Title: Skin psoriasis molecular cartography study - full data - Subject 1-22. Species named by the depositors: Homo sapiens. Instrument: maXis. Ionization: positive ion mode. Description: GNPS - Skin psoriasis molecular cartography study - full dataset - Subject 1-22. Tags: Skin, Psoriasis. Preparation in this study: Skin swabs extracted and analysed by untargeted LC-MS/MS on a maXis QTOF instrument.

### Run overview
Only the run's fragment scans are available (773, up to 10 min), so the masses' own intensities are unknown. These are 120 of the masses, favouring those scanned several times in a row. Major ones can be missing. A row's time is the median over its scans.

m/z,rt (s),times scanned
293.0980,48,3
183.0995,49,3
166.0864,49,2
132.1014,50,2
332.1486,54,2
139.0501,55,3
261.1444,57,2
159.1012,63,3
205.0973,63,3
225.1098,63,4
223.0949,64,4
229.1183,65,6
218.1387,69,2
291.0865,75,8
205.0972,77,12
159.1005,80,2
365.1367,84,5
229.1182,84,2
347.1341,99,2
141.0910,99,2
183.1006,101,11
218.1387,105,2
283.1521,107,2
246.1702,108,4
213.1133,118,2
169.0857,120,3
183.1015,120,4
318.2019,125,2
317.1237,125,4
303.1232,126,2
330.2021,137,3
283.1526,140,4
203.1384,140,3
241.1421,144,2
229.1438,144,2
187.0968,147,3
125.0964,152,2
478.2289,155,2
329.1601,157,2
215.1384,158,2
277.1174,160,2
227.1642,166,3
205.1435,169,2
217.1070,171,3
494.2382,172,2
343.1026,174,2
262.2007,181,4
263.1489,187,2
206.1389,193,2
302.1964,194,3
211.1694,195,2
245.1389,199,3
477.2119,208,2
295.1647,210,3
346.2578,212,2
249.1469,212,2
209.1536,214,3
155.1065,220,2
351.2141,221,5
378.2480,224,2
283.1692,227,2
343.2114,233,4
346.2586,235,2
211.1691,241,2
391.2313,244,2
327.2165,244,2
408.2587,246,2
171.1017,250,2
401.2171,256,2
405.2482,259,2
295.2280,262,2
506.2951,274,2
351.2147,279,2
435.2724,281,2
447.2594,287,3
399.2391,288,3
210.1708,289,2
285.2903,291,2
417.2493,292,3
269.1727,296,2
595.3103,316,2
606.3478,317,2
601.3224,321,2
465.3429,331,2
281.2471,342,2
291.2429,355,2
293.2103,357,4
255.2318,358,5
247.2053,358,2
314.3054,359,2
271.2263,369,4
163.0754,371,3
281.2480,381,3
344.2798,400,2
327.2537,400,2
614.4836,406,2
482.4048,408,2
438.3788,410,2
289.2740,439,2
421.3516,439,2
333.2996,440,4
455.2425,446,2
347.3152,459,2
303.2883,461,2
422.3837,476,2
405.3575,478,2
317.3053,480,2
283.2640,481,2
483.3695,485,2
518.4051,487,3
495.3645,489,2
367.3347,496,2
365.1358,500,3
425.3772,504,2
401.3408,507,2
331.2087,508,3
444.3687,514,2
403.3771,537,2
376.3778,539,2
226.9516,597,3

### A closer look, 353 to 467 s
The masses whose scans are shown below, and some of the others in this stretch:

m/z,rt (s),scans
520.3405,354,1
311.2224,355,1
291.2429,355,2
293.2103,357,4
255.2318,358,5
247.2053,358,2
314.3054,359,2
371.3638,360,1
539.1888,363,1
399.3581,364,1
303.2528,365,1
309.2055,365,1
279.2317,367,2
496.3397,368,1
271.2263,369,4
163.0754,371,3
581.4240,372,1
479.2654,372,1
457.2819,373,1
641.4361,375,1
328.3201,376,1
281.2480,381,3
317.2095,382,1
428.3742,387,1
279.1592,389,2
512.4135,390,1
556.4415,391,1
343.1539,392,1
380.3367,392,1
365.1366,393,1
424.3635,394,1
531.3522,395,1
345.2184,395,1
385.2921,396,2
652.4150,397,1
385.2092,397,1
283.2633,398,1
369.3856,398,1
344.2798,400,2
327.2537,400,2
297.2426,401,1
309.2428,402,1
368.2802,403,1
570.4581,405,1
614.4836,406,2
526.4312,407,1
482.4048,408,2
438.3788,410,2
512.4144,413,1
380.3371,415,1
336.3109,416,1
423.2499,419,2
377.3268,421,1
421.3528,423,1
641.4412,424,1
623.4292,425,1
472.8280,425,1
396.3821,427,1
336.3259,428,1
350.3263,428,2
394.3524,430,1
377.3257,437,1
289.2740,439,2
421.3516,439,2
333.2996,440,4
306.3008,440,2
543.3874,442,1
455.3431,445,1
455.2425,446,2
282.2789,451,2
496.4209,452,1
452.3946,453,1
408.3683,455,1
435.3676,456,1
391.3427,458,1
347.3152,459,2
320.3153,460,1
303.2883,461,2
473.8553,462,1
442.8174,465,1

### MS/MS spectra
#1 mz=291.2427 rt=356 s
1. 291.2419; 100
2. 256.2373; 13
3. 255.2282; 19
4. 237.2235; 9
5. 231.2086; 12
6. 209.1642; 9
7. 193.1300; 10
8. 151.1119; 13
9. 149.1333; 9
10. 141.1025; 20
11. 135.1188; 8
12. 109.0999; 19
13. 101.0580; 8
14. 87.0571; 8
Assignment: Composition C18H31N2O+; not identified further. A better scan would help confirm this.

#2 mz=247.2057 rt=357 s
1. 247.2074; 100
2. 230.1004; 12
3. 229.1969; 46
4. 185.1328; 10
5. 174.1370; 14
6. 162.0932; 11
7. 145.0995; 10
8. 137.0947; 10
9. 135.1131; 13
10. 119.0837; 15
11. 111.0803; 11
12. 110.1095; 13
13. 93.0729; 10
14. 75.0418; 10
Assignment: Composition C17H27O+; not identified further.

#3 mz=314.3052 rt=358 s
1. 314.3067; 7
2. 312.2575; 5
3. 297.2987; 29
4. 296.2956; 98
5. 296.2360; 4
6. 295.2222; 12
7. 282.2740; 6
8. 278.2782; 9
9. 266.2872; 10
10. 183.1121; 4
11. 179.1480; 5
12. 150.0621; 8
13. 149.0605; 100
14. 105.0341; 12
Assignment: Composition C19H40NO2+; not identified further. A better scan would help confirm this.

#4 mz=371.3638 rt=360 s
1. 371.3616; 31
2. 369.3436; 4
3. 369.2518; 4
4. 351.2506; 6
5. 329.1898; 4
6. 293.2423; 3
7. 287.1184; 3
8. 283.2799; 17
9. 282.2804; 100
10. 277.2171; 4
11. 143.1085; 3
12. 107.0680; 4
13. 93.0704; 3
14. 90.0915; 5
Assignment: C22H47N2O2+; most likely C22H47N2O2 as [M]+. No structure assigned. A better scan would help confirm this.
Chance of each structure for C22H47N2O2 [M]+:
- CCCCCCCCCCCCCCC(=O)NCCC[N+](C)(C)CCO: 0.19
- CCCCCCCCCCCCCCCC(=O)NCC[N+](C)(C)CCO (in silico): 0.12
- other: 0.69

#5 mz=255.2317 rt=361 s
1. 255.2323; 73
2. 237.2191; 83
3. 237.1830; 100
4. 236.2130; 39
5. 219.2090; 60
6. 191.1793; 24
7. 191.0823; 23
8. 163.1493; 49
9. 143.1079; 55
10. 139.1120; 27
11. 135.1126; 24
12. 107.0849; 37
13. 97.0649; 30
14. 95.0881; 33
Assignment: Composition C16H31O2+; not identified further.

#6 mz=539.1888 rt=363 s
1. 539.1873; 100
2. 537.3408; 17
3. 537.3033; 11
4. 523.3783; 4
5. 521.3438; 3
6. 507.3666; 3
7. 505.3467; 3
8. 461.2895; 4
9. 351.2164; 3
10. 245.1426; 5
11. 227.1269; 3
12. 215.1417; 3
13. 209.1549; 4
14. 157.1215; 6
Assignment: Best ion formula, uncertain: C27H32NaO10+.

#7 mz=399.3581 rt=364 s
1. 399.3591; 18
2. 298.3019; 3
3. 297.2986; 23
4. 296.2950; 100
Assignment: Likely pendecamaine, CCCCCCCCCCCCCCCC(=O)NCCC[N+](C)(C)CC(=O)[O-] or a close isomer (C23H46N2O3, [M+H]+). Class: Carboxylic acids and derivatives.

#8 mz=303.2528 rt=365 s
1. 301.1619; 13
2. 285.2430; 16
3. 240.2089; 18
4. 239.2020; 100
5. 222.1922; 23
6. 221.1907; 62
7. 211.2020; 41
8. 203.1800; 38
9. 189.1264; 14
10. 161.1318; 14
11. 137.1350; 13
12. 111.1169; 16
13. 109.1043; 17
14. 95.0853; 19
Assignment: A weak lead: MG 14:0, C17H34O4, [M+H]+.

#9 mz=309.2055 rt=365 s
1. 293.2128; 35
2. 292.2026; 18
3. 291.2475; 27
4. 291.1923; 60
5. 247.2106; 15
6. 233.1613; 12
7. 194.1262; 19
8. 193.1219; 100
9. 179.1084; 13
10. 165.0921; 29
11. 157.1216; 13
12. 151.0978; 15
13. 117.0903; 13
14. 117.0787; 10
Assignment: Best ion formula, uncertain: C18H29O4+.

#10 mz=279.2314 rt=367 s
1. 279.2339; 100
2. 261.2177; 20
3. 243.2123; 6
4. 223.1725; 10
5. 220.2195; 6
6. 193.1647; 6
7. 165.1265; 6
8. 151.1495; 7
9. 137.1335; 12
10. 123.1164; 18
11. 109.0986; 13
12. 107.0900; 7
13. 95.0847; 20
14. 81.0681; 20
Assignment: Composition C18H31O2+; not identified further. A better scan would help confirm this.

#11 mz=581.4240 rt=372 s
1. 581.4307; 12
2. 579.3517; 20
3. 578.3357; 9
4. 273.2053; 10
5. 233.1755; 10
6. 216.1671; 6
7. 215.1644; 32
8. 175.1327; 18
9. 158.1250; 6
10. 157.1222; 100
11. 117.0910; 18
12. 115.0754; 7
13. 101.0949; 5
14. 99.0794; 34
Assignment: C30H61O10+; most likely C30H60O10 as [M+H]+. No structure assigned. Class: Organooxygen compounds.
Chance of each structure:
- C=CCOCC(C)OCC(C)OCC(C)OCC(C)OCC(C)OCC(C)OCC(C)OCC(C)OCC(C)O as [M+H]+ (in silico): 0.13
- C=CCOC(C)COC(C)COC(C)COC(C)COC(C)COC(C)COC(C)COC(C)COC(C)CO as [M+H]+ (in silico): 0.04
- PPG (10), CC(O)COC(C)COC(C)COC(C)COC(C)COC(C)COC(C)COC(C)COC(C)COC(C)CO as [M+H-H2O]+: 0.03
- other: 0.80

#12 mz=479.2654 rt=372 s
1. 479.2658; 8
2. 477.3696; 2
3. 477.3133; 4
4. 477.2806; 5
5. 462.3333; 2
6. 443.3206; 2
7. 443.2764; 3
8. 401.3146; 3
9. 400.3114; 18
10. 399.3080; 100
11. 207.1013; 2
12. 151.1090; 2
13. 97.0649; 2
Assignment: Likely CCCCCCCCCCCCCOCCOCCOCCOCCOS(=O)(=O)O or a close isomer (C21H44O8S, [M+Na]+).

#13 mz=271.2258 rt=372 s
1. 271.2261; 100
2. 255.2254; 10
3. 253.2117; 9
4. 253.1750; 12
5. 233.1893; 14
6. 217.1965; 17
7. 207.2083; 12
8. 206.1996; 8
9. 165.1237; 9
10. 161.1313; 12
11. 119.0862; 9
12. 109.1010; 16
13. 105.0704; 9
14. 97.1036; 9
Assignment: Best ion formula, uncertain: C16H31O3+.

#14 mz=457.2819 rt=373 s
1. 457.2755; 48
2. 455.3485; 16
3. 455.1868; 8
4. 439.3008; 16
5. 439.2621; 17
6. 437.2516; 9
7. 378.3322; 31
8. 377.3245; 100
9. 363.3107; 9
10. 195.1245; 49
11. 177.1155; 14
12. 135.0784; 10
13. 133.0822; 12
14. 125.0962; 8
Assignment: Appears at about the same time as scan 12, and together they fit one molecule, C21H44O8S, as [M+Na]+ there and [M+H]+ here. So this ion is probably C21H45O8S+.

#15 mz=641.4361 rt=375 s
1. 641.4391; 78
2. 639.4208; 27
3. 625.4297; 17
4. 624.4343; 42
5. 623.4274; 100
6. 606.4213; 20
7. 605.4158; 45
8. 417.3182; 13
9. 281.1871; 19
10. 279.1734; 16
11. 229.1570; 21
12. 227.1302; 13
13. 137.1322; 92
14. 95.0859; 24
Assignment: Best ion formula, uncertain: C37H62NaO7+.

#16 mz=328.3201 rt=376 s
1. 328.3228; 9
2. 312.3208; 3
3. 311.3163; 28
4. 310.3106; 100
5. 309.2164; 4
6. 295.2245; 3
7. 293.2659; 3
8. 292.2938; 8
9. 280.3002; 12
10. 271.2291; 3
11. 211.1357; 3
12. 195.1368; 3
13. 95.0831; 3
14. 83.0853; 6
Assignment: C20H42NO2+; most likely C20H41NO2 as [M+H]+. No structure assigned.
Chance of each structure for C20H41NO2 [M+H]+:
- N,N-Dimethylsphingosine, CCCCCCCCCCCCCC=CC(O)C(CO)N(C)C: 0.10
- 2-(methylamino)nonadec-4-ene-1,3-diol, CCCCCCCCCCCCCCC=CC(O)C(CO)NC: 0.04
- other: 0.86

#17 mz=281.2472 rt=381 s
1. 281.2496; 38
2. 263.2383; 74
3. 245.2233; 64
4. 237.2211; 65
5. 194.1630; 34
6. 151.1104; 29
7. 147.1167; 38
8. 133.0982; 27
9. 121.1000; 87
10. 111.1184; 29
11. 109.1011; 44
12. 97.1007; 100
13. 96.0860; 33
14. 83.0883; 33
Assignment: Composition C18H33O2+; not identified further.

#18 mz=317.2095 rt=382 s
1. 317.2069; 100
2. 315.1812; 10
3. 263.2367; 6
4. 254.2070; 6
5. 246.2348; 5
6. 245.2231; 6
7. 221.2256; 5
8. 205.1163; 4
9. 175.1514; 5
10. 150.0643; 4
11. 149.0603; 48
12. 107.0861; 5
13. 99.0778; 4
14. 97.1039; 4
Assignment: Candidate ion formulas, none certain: C20H29O3+ 0.12. Small ions: 107.0861 C8H11+.

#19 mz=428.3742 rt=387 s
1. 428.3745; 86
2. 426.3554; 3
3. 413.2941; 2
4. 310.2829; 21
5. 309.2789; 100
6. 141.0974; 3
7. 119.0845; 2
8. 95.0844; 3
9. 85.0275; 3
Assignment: Best ion formula, uncertain: C25H50NO4+. A better scan would help confirm this.

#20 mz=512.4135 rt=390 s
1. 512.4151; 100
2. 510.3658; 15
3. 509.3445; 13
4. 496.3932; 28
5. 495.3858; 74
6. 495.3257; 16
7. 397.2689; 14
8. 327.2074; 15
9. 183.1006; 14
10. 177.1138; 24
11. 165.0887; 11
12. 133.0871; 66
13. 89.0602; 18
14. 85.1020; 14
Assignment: Composition C26H58NO8+; not identified further. Class: Organooxygen compounds. A better scan would help confirm this.

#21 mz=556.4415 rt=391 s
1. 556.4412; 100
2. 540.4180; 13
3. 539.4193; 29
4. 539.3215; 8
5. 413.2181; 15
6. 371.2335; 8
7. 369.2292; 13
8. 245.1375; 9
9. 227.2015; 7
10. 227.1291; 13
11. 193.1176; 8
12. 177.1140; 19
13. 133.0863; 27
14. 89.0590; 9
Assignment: Best ion formula, uncertain: C28H62NO9+.

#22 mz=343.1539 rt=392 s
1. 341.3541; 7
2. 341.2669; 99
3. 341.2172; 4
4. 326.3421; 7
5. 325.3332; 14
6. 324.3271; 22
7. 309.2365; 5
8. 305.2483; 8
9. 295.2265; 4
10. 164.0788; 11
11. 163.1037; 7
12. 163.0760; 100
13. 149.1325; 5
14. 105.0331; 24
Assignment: Tentatively Di(propylene glycol) dibenzoate, CC(COCC(C)OC(=O)c1ccccc1)OC(=O)c1ccccc1 (C20H22O5, [M+H]+).

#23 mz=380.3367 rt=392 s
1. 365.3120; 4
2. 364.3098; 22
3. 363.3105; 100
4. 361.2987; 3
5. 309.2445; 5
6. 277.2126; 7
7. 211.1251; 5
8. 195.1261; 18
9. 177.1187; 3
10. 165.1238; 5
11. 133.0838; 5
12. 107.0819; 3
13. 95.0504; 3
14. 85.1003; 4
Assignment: Likely 3,6,9,12-Tetraoxatetracosan-1-ol, CCCCCCCCCCCCOCCOCCOCCOCCO or a close isomer (C20H42O5, [M+NH4]+).

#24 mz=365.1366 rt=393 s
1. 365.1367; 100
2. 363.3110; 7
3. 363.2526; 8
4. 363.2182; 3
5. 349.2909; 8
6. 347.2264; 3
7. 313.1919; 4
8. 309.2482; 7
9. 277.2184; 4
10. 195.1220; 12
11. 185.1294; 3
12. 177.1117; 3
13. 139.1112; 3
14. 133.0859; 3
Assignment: Comes out with scan 22, and the two masses fit one molecule, C20H22O5, as [M+H]+ there and [M+Na]+ here. The ion is then C20H22NaO5+.

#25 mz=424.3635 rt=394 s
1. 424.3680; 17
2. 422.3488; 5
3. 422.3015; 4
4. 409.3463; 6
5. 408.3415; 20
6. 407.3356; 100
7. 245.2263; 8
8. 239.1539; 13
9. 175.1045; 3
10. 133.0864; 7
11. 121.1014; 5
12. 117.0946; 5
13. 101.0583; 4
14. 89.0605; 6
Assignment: Tentatively Laureth-5, CCCCCCCCCCCCOCCOCCOCCOCCOCCO or a related isomer (C22H46O6, [M+NH4]+).

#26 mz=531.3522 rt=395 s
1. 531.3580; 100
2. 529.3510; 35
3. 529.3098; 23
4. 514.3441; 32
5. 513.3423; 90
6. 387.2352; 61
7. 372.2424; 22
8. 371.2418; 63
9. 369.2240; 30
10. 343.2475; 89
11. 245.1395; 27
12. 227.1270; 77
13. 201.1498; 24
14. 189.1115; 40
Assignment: Mass differences fit H2O to 513.3423.

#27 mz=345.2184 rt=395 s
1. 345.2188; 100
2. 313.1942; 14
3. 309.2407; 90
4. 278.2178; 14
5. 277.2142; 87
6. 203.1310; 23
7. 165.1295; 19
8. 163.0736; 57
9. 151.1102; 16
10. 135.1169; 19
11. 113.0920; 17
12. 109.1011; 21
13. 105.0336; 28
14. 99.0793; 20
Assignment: Mass differences fit CH4O to 313.1942, HCl to 309.2407. Small ions: 135.1169 C10H15+, 109.1011 C8H13+.

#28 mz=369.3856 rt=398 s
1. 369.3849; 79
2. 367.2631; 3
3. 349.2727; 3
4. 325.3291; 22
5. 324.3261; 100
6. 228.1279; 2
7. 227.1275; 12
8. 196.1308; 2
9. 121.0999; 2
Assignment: Likely Stearamidopropyl dimethylamine, CCCCCCCCCCCCCCCCCC(=O)NCCCN(C)C or a close isomer (C23H48N2O, [M+H]+). Class: Fatty Acyls. A better scan would help confirm this.

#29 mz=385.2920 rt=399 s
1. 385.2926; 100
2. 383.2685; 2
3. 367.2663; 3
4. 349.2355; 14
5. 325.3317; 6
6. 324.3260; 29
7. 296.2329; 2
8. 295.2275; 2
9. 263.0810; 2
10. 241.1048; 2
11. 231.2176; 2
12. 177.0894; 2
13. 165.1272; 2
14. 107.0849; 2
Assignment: Appears at about the same time as scan 23, and the two masses fit one molecule, C20H42O5, as [M+NH4]+ there and [M+Na]+ here. So this ion is probably C20H42NaO5+.

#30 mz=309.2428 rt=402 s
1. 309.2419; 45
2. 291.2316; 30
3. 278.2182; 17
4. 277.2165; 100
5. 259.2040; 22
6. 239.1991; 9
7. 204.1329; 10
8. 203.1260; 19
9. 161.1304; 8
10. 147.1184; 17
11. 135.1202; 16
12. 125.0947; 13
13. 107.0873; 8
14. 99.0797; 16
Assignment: C19H33O3+; most likely C19H32O3 as [M+H]+. No structure assigned.

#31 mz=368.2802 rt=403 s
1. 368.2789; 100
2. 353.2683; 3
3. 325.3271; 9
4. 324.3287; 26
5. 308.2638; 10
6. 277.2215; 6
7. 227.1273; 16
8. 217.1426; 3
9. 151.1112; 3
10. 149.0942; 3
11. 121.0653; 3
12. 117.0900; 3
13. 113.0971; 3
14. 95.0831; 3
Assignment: Best ion formula, uncertain: C21H38NO4+. This ion alone may not settle the call.

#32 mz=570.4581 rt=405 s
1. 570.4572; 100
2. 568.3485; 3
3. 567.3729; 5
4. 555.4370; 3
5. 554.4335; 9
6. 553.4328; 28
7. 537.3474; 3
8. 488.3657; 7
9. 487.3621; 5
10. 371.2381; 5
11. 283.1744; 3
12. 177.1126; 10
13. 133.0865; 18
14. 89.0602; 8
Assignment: C29H64NO9+; most likely C29H60O9 as [M+NH4]+. No structure assigned. Class: Organooxygen compounds. A better scan would help confirm this.
Chance of each structure for C29H60O9 [M+NH4]+:
- CCCCCCCCCCCCCOCCOCCOCCOCCOCCOCCOCCOCCO: 0.27
- CC(C)CCCCCCCCCCOCCOCCOCCOCCOCCOCCOCCOCCO: 0.06
- other: 0.67

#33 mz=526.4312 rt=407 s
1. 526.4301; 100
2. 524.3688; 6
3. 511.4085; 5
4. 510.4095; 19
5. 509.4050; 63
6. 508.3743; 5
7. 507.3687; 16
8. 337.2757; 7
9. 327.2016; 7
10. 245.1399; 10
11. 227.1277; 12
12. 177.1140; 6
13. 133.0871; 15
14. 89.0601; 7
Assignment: C27H60NO8+; most likely C27H56O8 as [M+NH4]+. No structure assigned. Class: Organooxygen compounds.
Chance of each structure for C27H56O8 [M+NH4]+:
- CCCCCCCCCCCCCOCCOCCOCCOCCOCCOCCOCCO: 0.22
- CC(C)CCCCCCCCCCOCCOCCOCCOCCOCCOCCOCCO: 0.16
- other: 0.62

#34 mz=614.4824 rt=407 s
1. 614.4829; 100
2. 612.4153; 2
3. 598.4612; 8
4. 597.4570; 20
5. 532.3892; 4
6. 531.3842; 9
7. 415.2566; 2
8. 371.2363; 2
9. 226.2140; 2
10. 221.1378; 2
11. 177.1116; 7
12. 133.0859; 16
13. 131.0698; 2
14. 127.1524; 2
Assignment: Best ion formula, uncertain: C31H68NO10+.
Chance of each structure for C31H64O10 [M+NH4]+:
- CCCCCCCCCCCCCOCCOCCOCCOCCOCCOCCOCCOCCOCCO: 0.18
- CC(C)CCCCCCCCCCOCCOCCOCCOCCOCCOCCOCCOCCOCCO: 0.05
- other: 0.77

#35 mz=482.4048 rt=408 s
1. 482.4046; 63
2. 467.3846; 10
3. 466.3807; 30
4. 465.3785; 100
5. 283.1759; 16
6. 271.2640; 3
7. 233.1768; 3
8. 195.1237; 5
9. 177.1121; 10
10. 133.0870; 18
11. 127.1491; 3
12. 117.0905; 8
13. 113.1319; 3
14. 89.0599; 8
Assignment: C25H56NO7+; most likely C25H52O7 as [M+NH4]+. No structure assigned. Class: Organooxygen compounds.
Chance of each structure for C25H52O7 [M+NH4]+:
- CCCCCCCCCCCCCOCCOCCOCCOCCOCCOCCO: 0.33
- CC(C)CCCCCCCCCCOCCOCCOCCOCCOCCOCCO: 0.15
- other: 0.52

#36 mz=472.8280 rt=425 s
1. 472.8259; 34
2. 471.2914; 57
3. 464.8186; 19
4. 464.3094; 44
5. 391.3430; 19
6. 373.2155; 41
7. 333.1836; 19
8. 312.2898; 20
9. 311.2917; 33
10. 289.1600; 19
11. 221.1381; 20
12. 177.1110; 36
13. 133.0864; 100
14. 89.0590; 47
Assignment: Small ions: 89.0590 C4H9O2+. Commonly read as 89.0590 (polyethylene glycol unit), though other structures fit.

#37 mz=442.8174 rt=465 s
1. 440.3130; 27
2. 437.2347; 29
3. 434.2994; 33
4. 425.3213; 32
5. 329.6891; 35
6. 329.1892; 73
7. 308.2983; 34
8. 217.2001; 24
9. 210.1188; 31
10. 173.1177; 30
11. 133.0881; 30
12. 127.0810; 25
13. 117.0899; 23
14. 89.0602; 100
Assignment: Small ions: 89.0602 C4H9O2+. Commonly read as 89.0602 (polyethylene glycol unit), though other structures fit.

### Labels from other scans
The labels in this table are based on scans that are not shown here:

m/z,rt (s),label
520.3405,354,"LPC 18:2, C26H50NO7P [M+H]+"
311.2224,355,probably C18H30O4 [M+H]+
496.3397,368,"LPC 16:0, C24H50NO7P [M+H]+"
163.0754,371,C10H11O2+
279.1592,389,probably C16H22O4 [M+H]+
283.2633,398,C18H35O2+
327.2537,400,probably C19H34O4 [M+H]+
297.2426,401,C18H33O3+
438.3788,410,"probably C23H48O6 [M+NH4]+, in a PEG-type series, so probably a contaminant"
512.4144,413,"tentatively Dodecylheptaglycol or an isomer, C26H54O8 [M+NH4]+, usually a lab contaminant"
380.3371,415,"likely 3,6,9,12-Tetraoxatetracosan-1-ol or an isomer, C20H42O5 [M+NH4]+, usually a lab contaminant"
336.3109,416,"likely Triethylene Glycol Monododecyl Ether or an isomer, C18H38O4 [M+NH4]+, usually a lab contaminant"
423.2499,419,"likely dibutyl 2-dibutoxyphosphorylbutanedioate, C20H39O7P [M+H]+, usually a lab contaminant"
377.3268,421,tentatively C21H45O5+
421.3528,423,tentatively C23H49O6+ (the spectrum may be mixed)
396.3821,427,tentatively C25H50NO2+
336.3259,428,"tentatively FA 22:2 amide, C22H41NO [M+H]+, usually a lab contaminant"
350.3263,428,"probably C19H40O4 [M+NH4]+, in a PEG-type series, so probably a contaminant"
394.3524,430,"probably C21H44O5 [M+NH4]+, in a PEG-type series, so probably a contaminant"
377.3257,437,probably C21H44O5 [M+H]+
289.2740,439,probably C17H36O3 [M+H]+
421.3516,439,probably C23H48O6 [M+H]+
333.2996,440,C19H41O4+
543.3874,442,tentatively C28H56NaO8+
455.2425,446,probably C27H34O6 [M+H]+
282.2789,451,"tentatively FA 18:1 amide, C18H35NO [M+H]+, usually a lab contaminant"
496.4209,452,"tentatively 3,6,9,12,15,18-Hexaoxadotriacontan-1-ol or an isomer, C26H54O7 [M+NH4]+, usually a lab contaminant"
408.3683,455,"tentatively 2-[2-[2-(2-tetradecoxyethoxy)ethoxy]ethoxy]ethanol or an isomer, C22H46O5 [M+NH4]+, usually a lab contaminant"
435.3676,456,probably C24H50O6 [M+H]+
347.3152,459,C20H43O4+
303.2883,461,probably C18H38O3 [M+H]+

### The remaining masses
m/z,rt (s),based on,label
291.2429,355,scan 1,probably C18H31N2O+
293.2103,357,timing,probably [M+H-H2O]+ of the molecule that gives 311.2224 (C18H30O4)
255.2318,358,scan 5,probably C16H31O2+
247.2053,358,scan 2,probably C17H27O+
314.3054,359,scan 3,probably C19H40NO2+
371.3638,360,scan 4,probably C22H47N2O2 [M]+
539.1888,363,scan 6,tentatively C27H32NaO10+
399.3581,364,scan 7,"likely pendecamaine or an isomer, C23H46N2O3 [M+H]+, usually a lab contaminant"
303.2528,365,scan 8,"tentatively MG 14:0, C17H34O4 [M+H]+"
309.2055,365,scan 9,tentatively C18H29O4+
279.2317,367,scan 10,probably C18H31O2+
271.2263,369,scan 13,tentatively C16H31O3+
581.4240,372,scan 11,probably C30H60O10 [M+H]+
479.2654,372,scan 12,"likely CCCCCCCCCCCCCOCCOCCOCCOCCOS(=O)(=O)O or an isomer, C21H44O8S [M+Na]+, usually a lab contaminant"
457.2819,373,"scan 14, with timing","probably [M+H]+ of the molecule that gives 479.2654 (likely CCCCCCCCCCCCCOCCOCCOCCOCCOS(=O)(=O)O or an isomer), usually a lab contaminant"
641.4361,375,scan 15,tentatively C37H62NaO7+
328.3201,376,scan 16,probably C20H41NO2 [M+H]+
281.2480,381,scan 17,probably C18H33O2+
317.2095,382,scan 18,no label
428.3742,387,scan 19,tentatively C25H50NO4+
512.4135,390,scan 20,probably C26H58NO8+
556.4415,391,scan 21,tentatively C28H62NO9+
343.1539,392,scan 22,"tentatively Di(propylene glycol) dibenzoate, C20H22O5 [M+H]+, usually a lab contaminant"
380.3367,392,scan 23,"likely 3,6,9,12-Tetraoxatetracosan-1-ol or an isomer, C20H42O5 [M+NH4]+, usually a lab contaminant"
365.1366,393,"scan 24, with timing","probably [M+Na]+ of the molecule that gives 343.1539 (tentatively Di(propylene glycol) dibenzoate), usually a lab contaminant"
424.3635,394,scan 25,"tentatively Laureth-5 or an isomer, C22H46O6 [M+NH4]+, usually a lab contaminant"
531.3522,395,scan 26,no label
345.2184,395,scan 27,no label
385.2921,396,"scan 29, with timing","probably [M+Na]+ of the molecule that gives 380.3367 (likely 3,6,9,12-Tetraoxatetracosan-1-ol or an isomer), usually a lab contaminant"
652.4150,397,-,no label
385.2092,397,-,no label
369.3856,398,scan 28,"likely Stearamidopropyl dimethylamine or an isomer, C23H48N2O [M+H]+, usually a lab contaminant"
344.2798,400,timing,probably [M+NH4]+ of the molecule that gives 327.2537 (C19H34O4)
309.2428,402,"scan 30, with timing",probably [M+H-H2O]+ of the molecule that gives 327.2537 (C19H34O4)
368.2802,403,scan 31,tentatively C21H38NO4+
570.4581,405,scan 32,"probably C29H60O9 [M+NH4]+, in a PEG-type series, so probably a contaminant"
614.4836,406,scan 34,"tentatively C31H68NO10+, in a PEG-type series, so probably a contaminant"
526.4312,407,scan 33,"probably C27H56O8 [M+NH4]+, in a PEG-type series, so probably a contaminant"
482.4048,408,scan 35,"probably C25H52O7 [M+NH4]+, in a PEG-type series, so probably a contaminant"
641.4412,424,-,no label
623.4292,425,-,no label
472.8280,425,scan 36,no label
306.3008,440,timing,probably [M+NH4]+ of the molecule that gives 289.2740 (C17H36O3)
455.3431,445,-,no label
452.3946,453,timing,probably [M+NH4]+ of the molecule that gives 435.3676 (C24H50O6)
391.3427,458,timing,"probably [M+H]+ of the molecule that gives 408.3683 (C22H46O5), usually a lab contaminant"
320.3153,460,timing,probably [M+NH4]+ of the molecule that gives 303.2883 (C18H38O3)
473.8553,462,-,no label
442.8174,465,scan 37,no label

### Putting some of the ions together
- At 355 s, 2 masses probably come from one molecule, C18H30O4: 311.2224 [M+H]+ and 293.2103 [M+H-H2O]+.
- At 372 s, 2 masses probably come from one molecule, likely CCCCCCCCCCCCCOCCOCCOCCOCCOS(=O)(=O)O or an isomer (C21H44O8S), usually a lab contaminant: 479.2654 [M+Na]+ and 457.2819 [M+H]+.
- At 392 s, 2 masses probably come from one molecule, tentatively Di(propylene glycol) dibenzoate (C20H22O5), usually a lab contaminant: 343.1539 [M+H]+ and 365.1366 [M+Na]+.
- At 392 s, 2 masses probably come from one molecule, likely 3,6,9,12-Tetraoxatetracosan-1-ol or an isomer (C20H42O5), usually a lab contaminant: 380.3367 [M+NH4]+ and 385.2921 [M+Na]+.
- At 400 s, 3 masses probably come from one molecule, C19H34O4: 327.2537 [M+H]+, 344.2798 [M+NH4]+ and 309.2428 [M+H-H2O]+.
- At 439 s, 2 masses probably come from one molecule, C17H36O3: 289.2740 [M+H]+ and 306.3008 [M+NH4]+.
- At 455 s, 2 masses probably come from one molecule, tentatively 2-[2-[2-(2-tetradecoxyethoxy)ethoxy]ethoxy]ethanol or an isomer (C22H46O5), usually a lab contaminant: 408.3683 [M+NH4]+ and 391.3427 [M+H]+.
- At 456 s, 2 masses probably come from one molecule, C24H50O6: 435.3676 [M+H]+ and 452.3946 [M+NH4]+.
- At 461 s, 2 masses probably come from one molecule, C18H38O3: 303.2883 [M+H]+ and 320.3153 [M+NH4]+.